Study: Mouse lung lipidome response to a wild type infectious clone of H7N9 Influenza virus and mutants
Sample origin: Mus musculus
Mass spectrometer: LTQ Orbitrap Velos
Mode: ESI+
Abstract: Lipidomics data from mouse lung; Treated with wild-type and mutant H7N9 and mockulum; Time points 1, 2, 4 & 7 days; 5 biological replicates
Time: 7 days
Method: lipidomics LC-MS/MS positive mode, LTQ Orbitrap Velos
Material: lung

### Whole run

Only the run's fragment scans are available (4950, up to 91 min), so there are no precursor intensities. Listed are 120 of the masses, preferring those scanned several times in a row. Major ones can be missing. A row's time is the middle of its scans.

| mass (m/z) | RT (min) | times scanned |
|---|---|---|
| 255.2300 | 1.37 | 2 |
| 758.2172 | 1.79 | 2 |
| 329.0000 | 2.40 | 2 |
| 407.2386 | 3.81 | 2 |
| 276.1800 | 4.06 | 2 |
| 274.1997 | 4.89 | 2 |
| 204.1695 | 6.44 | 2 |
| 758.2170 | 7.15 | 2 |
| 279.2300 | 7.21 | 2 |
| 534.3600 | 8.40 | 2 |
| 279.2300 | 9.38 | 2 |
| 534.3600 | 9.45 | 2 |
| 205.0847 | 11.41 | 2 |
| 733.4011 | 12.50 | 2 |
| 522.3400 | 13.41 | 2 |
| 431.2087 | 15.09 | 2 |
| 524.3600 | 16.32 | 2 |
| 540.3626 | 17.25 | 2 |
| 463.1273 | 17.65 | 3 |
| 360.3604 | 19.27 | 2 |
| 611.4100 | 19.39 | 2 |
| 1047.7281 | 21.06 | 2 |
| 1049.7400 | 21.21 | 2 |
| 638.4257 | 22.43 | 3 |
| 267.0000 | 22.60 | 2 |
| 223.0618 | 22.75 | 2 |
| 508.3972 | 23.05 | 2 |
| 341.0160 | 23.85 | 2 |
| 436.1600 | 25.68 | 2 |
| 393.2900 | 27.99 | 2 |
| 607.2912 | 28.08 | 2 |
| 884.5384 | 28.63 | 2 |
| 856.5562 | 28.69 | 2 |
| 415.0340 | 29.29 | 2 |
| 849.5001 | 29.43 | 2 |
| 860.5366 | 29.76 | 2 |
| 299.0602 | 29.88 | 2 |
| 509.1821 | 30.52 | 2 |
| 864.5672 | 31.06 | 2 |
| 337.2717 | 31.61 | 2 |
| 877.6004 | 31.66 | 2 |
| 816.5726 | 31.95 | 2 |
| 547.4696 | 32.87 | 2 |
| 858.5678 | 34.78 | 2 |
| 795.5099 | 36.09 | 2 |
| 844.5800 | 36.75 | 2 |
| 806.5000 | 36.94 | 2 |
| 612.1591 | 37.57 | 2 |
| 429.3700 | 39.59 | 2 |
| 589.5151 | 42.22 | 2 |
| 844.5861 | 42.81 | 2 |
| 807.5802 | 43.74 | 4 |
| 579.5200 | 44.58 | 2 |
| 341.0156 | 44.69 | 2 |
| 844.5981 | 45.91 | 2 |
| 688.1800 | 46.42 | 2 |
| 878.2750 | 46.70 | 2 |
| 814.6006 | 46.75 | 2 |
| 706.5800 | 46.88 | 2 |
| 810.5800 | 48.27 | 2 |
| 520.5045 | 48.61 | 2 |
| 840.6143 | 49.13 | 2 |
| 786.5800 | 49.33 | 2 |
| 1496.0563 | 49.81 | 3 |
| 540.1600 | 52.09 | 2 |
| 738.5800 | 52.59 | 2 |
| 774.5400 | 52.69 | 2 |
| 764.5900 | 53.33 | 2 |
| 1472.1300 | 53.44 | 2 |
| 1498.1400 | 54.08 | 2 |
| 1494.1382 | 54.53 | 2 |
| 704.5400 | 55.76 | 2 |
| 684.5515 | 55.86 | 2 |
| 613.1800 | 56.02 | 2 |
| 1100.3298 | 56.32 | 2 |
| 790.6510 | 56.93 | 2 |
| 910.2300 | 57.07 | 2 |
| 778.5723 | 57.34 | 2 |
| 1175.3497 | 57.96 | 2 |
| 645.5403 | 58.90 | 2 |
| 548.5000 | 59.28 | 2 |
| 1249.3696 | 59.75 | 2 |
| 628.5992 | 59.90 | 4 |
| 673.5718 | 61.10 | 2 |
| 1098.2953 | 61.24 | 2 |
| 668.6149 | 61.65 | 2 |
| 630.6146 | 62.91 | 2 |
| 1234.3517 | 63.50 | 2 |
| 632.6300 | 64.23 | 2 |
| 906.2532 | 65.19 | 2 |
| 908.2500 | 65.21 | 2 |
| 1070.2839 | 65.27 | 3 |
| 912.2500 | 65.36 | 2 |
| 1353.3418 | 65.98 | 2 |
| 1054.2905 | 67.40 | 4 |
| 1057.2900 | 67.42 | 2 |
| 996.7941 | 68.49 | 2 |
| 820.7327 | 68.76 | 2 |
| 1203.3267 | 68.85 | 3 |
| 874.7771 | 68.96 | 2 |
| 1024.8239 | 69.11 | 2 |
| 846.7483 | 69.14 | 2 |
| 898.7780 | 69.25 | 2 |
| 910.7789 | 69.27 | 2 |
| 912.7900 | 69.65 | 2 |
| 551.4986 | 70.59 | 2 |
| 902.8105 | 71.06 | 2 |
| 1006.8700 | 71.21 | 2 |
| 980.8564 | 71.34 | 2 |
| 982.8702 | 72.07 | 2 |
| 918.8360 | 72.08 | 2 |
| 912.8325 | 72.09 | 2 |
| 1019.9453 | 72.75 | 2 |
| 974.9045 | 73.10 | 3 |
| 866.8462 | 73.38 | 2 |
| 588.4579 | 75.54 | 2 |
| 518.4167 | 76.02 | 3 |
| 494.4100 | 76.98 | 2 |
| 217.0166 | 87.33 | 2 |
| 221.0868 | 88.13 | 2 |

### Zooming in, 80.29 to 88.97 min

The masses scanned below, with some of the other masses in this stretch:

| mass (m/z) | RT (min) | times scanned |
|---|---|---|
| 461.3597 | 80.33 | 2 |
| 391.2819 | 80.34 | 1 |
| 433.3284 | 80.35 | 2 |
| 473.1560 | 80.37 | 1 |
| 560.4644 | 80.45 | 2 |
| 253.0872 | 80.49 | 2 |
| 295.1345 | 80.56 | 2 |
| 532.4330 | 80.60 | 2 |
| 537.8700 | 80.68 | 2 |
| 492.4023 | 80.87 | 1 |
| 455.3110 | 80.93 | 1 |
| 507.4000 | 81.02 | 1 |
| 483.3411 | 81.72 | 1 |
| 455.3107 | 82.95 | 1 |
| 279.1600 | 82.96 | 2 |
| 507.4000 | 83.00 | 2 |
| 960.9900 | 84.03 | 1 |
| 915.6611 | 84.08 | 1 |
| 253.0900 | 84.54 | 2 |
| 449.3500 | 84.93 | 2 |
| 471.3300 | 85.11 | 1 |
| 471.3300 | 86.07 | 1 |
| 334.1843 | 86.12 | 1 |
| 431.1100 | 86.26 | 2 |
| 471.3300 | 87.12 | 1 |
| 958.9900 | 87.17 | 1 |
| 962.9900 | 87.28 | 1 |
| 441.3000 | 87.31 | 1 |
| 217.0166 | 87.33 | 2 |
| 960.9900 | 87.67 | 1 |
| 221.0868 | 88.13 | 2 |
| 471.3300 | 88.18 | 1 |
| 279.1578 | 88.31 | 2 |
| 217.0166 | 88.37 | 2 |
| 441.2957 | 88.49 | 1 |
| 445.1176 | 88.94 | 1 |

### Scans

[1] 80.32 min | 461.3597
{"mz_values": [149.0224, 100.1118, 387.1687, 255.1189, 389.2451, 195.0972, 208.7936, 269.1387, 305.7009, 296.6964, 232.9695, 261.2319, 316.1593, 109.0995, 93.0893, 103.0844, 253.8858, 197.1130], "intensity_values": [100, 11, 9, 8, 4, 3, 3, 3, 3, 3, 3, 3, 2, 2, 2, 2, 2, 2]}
Likely formula C29H48O4 ([M+H]+, ion C29H49O4+). Class: Benzene and substituted derivatives. A better scan would help confirm this.
Peak formulas, by exact mass: 149.0224 C8H5O3+
Ranked candidates for C29H48O4 [M+H]+: 1-O-decyl 2-O-undecyl benzene-1,2-dicarboxylate, CCCCCCCCCCCOC(=O)c1ccccc1C(=O)OCCCCCCCCCC (0.15); 2-henicosoxycarbonylbenzoic acid, CCCCCCCCCCCCCCCCCCCCCOC(=O)c1ccccc1C(=O)O (0.05); none of these (0.80)

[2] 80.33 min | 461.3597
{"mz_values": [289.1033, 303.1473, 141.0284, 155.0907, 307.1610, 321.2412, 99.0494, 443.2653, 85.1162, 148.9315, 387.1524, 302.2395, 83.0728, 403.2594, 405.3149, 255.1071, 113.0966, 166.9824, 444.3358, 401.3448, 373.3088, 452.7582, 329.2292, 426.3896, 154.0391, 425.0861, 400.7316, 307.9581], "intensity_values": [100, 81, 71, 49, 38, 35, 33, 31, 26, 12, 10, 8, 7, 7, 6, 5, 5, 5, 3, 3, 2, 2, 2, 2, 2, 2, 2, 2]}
Composition C29H49O4+; not identified further. A better scan would help confirm this. Much of the strong signal is not assigned to this ion.

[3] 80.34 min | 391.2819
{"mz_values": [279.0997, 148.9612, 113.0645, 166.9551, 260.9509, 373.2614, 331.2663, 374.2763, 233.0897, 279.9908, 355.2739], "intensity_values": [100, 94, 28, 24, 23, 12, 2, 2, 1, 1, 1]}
Ion formula probably C24H39O4+. A better scan would help confirm this. Much of the strong signal is not assigned to this ion.

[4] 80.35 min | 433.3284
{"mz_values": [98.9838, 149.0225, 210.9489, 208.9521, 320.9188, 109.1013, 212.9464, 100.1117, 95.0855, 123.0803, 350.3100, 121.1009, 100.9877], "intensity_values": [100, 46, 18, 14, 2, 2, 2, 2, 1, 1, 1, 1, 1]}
Ion formula probably C27H45O4+. Much of the strong signal is not assigned to this ion.

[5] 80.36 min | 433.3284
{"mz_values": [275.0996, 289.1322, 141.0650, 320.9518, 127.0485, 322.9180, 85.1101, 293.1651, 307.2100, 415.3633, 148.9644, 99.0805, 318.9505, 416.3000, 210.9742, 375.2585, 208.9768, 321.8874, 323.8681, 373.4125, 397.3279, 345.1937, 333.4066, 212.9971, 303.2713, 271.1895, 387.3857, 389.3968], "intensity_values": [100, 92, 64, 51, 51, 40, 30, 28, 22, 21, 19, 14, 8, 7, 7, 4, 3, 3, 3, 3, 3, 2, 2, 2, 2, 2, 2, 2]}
Ion formula probably C27H45O4+. Another ion of the same compound would help confirm this. Much of the strong signal is not assigned to this ion.

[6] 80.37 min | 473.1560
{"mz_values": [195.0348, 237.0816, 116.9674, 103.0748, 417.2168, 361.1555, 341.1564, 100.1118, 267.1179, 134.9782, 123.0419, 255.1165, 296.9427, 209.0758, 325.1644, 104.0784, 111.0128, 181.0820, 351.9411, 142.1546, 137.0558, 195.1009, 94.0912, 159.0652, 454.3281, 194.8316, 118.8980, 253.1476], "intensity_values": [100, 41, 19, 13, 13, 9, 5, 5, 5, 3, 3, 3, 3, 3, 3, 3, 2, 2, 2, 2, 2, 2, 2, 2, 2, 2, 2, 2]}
By mass alone: 103.0748 C5H11O2+, 100.1118 C6H14N+.

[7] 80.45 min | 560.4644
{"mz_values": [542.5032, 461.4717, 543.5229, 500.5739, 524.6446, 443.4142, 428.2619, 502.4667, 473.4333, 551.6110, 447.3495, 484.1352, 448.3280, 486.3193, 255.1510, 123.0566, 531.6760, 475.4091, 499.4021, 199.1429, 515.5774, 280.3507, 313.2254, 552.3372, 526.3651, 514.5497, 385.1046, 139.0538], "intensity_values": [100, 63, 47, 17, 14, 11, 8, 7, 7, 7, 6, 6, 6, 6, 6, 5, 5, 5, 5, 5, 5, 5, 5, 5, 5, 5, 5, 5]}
Composition C35H62NO4+; not identified further. A better scan would help confirm this.

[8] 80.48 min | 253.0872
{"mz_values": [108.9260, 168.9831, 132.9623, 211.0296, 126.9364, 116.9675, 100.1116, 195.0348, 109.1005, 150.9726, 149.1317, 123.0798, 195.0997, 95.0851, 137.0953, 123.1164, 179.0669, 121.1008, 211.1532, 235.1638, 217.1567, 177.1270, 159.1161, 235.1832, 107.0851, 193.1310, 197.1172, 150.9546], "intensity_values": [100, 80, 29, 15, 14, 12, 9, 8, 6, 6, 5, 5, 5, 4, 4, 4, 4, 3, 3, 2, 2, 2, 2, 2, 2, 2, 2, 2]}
By mass alone: 109.1005 C8H13+.

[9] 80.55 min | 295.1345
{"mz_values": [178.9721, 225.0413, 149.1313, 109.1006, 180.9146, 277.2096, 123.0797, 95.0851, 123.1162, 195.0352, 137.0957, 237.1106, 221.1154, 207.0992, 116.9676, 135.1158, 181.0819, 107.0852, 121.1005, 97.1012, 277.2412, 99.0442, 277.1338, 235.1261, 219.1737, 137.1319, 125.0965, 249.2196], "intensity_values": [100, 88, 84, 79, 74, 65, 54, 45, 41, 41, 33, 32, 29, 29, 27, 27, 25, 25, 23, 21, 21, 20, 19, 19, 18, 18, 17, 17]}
By mass alone: 149.1313 C11H17+, 137.1319 C10H17+, 137.0957 C9H13O+, 135.1158 C10H15+, 123.1162 C9H15+, 123.0797 C8H11O+, 121.1005 C9H13+, 109.1006 C8H13+, 107.0852 C8H11+, 99.0442 C5H7O2+, 97.1012 C7H13+, 95.0851 C7H11+.

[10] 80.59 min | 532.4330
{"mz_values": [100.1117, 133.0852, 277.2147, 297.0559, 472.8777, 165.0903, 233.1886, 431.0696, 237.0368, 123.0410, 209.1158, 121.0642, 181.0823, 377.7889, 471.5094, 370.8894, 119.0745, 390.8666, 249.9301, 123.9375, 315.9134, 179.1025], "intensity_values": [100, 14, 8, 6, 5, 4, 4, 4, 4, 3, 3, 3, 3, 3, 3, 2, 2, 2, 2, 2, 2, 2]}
Ion formula probably C33H58NO4+. A better scan would help confirm this.
Peak formulas, by exact mass: 277.2147 C18H29O2+; 165.0903 C10H13O2+; 100.1117 C6H14N+

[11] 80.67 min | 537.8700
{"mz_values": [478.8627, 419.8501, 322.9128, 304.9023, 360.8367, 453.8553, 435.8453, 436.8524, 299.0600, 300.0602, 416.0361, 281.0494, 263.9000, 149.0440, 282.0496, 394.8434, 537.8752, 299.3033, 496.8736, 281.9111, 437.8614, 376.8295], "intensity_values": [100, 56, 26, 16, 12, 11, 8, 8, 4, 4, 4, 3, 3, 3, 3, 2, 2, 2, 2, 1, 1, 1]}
Reads as inorganic or metal-containing ion.

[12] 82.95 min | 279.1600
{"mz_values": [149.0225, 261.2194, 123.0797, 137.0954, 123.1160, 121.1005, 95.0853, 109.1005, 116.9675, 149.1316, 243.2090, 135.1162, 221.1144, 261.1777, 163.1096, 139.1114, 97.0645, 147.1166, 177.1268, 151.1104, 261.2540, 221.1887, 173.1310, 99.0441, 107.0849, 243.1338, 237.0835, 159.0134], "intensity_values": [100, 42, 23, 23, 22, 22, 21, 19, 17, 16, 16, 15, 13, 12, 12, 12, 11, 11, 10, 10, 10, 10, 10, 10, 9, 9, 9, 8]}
By mass alone: 173.1310 C13H17+, 149.1316 C11H17+, 147.1166 C11H15+, 139.1114 C9H15O+, 137.0954 C9H13O+, 135.1162 C10H15+, 123.1160 C9H15+, 123.0797 C8H11O+, 121.1005 C9H13+, 109.1005 C8H13+, 107.0849 C8H11+, 99.0441 C5H7O2+, 97.0645 C6H9O+, 95.0853 C7H11+.

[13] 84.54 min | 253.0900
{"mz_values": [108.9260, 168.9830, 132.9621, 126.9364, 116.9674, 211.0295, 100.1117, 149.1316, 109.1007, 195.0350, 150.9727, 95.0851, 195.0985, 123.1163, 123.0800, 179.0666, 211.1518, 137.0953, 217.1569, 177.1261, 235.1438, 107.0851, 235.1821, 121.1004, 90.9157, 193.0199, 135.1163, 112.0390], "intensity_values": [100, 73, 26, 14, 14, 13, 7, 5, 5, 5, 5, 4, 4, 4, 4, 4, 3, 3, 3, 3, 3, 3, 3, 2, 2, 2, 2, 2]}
By mass alone: 149.1316 C11H17+.

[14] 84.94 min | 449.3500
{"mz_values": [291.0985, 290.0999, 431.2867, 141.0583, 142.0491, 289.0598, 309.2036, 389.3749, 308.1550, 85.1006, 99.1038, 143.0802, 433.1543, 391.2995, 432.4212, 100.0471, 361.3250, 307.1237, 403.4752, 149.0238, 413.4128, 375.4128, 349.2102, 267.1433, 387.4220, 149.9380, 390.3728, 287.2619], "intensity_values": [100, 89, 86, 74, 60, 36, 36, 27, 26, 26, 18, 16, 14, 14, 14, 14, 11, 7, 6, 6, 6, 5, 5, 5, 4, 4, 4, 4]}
By mass alone: 143.0802 C6H11N2O2+, 142.0491 C6H8NO3+, 85.1006 C6H13+.

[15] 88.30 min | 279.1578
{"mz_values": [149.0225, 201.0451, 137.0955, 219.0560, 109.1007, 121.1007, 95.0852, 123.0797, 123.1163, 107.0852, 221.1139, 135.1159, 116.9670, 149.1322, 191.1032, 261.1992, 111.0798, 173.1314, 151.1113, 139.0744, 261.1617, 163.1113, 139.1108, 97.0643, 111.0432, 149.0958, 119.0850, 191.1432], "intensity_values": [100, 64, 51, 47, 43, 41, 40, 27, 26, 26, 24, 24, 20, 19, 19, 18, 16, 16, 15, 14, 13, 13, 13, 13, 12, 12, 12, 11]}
Composition C16H23O4+; not identified further. Class: Benzene and substituted derivatives.
Peak formulas, by exact mass: 173.1314 C13H17+; 163.1113 C11H15O+; 151.1113 C10H15O+; 149.1322 C11H17+; 149.0958 C10H13O+; 149.0225 C8H5O3+; 139.1108 C9H15O+; 139.0744 C8H11O2+; 137.0955 C9H13O+; 135.1159 C10H15+; 123.1163 C9H15+; 123.0797 C8H11O+; 121.1007 C9H13+; 119.0850 C9H11+; 111.0798 C7H11O+; 111.0432 C6H7O2+; 109.1007 C8H13+; 107.0852 C8H11+; 97.0643 C6H9O+; 95.0852 C7H11+
Ranked candidates for C16H22O4 [M+H]+: Dibutyl phthalate, CCCCOC(=O)c1ccccc1C(=O)OCCCC (0.12); none of these (0.88)

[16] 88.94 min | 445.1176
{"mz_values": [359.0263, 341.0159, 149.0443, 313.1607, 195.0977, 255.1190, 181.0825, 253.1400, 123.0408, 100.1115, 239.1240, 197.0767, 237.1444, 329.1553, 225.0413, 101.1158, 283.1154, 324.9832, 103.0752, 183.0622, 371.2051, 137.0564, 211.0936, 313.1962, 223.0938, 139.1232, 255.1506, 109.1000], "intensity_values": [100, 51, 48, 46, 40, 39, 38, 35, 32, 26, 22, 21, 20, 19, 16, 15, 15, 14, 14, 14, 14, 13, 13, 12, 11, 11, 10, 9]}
By mass alone: 109.1000 C8H13+, 103.0752 C5H11O2+, 100.1115 C6H14N+.

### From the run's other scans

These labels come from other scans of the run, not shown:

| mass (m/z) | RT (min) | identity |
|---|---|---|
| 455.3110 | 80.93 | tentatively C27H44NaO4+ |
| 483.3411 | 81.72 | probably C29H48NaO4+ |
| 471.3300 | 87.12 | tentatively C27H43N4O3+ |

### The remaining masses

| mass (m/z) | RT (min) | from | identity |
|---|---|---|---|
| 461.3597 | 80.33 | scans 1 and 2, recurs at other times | probably C29H48O4 [M+H]+ (perhaps background, or a peak's tail) |
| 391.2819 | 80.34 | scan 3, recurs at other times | tentatively C24H39O4+ (the spectrum may be mixed) (perhaps background, or a peak's tail) |
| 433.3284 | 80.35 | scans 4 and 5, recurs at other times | tentatively C27H45O4+ (the spectrum may be mixed) (perhaps background, or a peak's tail) |
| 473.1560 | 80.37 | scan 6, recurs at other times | unassigned (perhaps background, or a peak's tail) |
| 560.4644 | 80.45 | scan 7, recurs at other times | probably C35H62NO4+ (perhaps background, or a peak's tail) |
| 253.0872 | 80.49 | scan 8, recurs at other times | unassigned (perhaps background, or a peak's tail) |
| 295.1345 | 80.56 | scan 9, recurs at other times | unassigned (perhaps background, or a peak's tail) |
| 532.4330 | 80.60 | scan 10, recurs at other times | tentatively C33H58NO4+ (perhaps background, or a peak's tail) |
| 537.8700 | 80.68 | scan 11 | probably an inorganic or metal-containing ion |
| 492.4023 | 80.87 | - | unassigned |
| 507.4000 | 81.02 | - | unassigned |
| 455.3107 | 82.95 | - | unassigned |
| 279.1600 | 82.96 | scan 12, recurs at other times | unassigned (perhaps background, or a peak's tail) |
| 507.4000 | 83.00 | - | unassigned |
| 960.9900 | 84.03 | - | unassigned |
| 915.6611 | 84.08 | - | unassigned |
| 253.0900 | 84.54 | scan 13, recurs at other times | unassigned (perhaps background, or a peak's tail) |
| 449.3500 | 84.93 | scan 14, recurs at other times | unassigned (perhaps background, or a peak's tail) |
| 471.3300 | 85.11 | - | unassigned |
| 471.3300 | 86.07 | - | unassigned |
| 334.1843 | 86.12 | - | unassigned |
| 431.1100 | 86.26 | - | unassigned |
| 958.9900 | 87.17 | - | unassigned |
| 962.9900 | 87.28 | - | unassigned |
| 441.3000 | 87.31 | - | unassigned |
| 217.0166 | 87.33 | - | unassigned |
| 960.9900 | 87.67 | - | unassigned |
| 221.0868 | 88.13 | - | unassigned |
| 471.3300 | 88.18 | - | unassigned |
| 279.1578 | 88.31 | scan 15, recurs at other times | C16H23O4+ (perhaps background, or a peak's tail) |
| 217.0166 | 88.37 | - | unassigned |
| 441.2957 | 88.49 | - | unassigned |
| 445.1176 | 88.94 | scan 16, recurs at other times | unassigned (perhaps background, or a peak's tail) |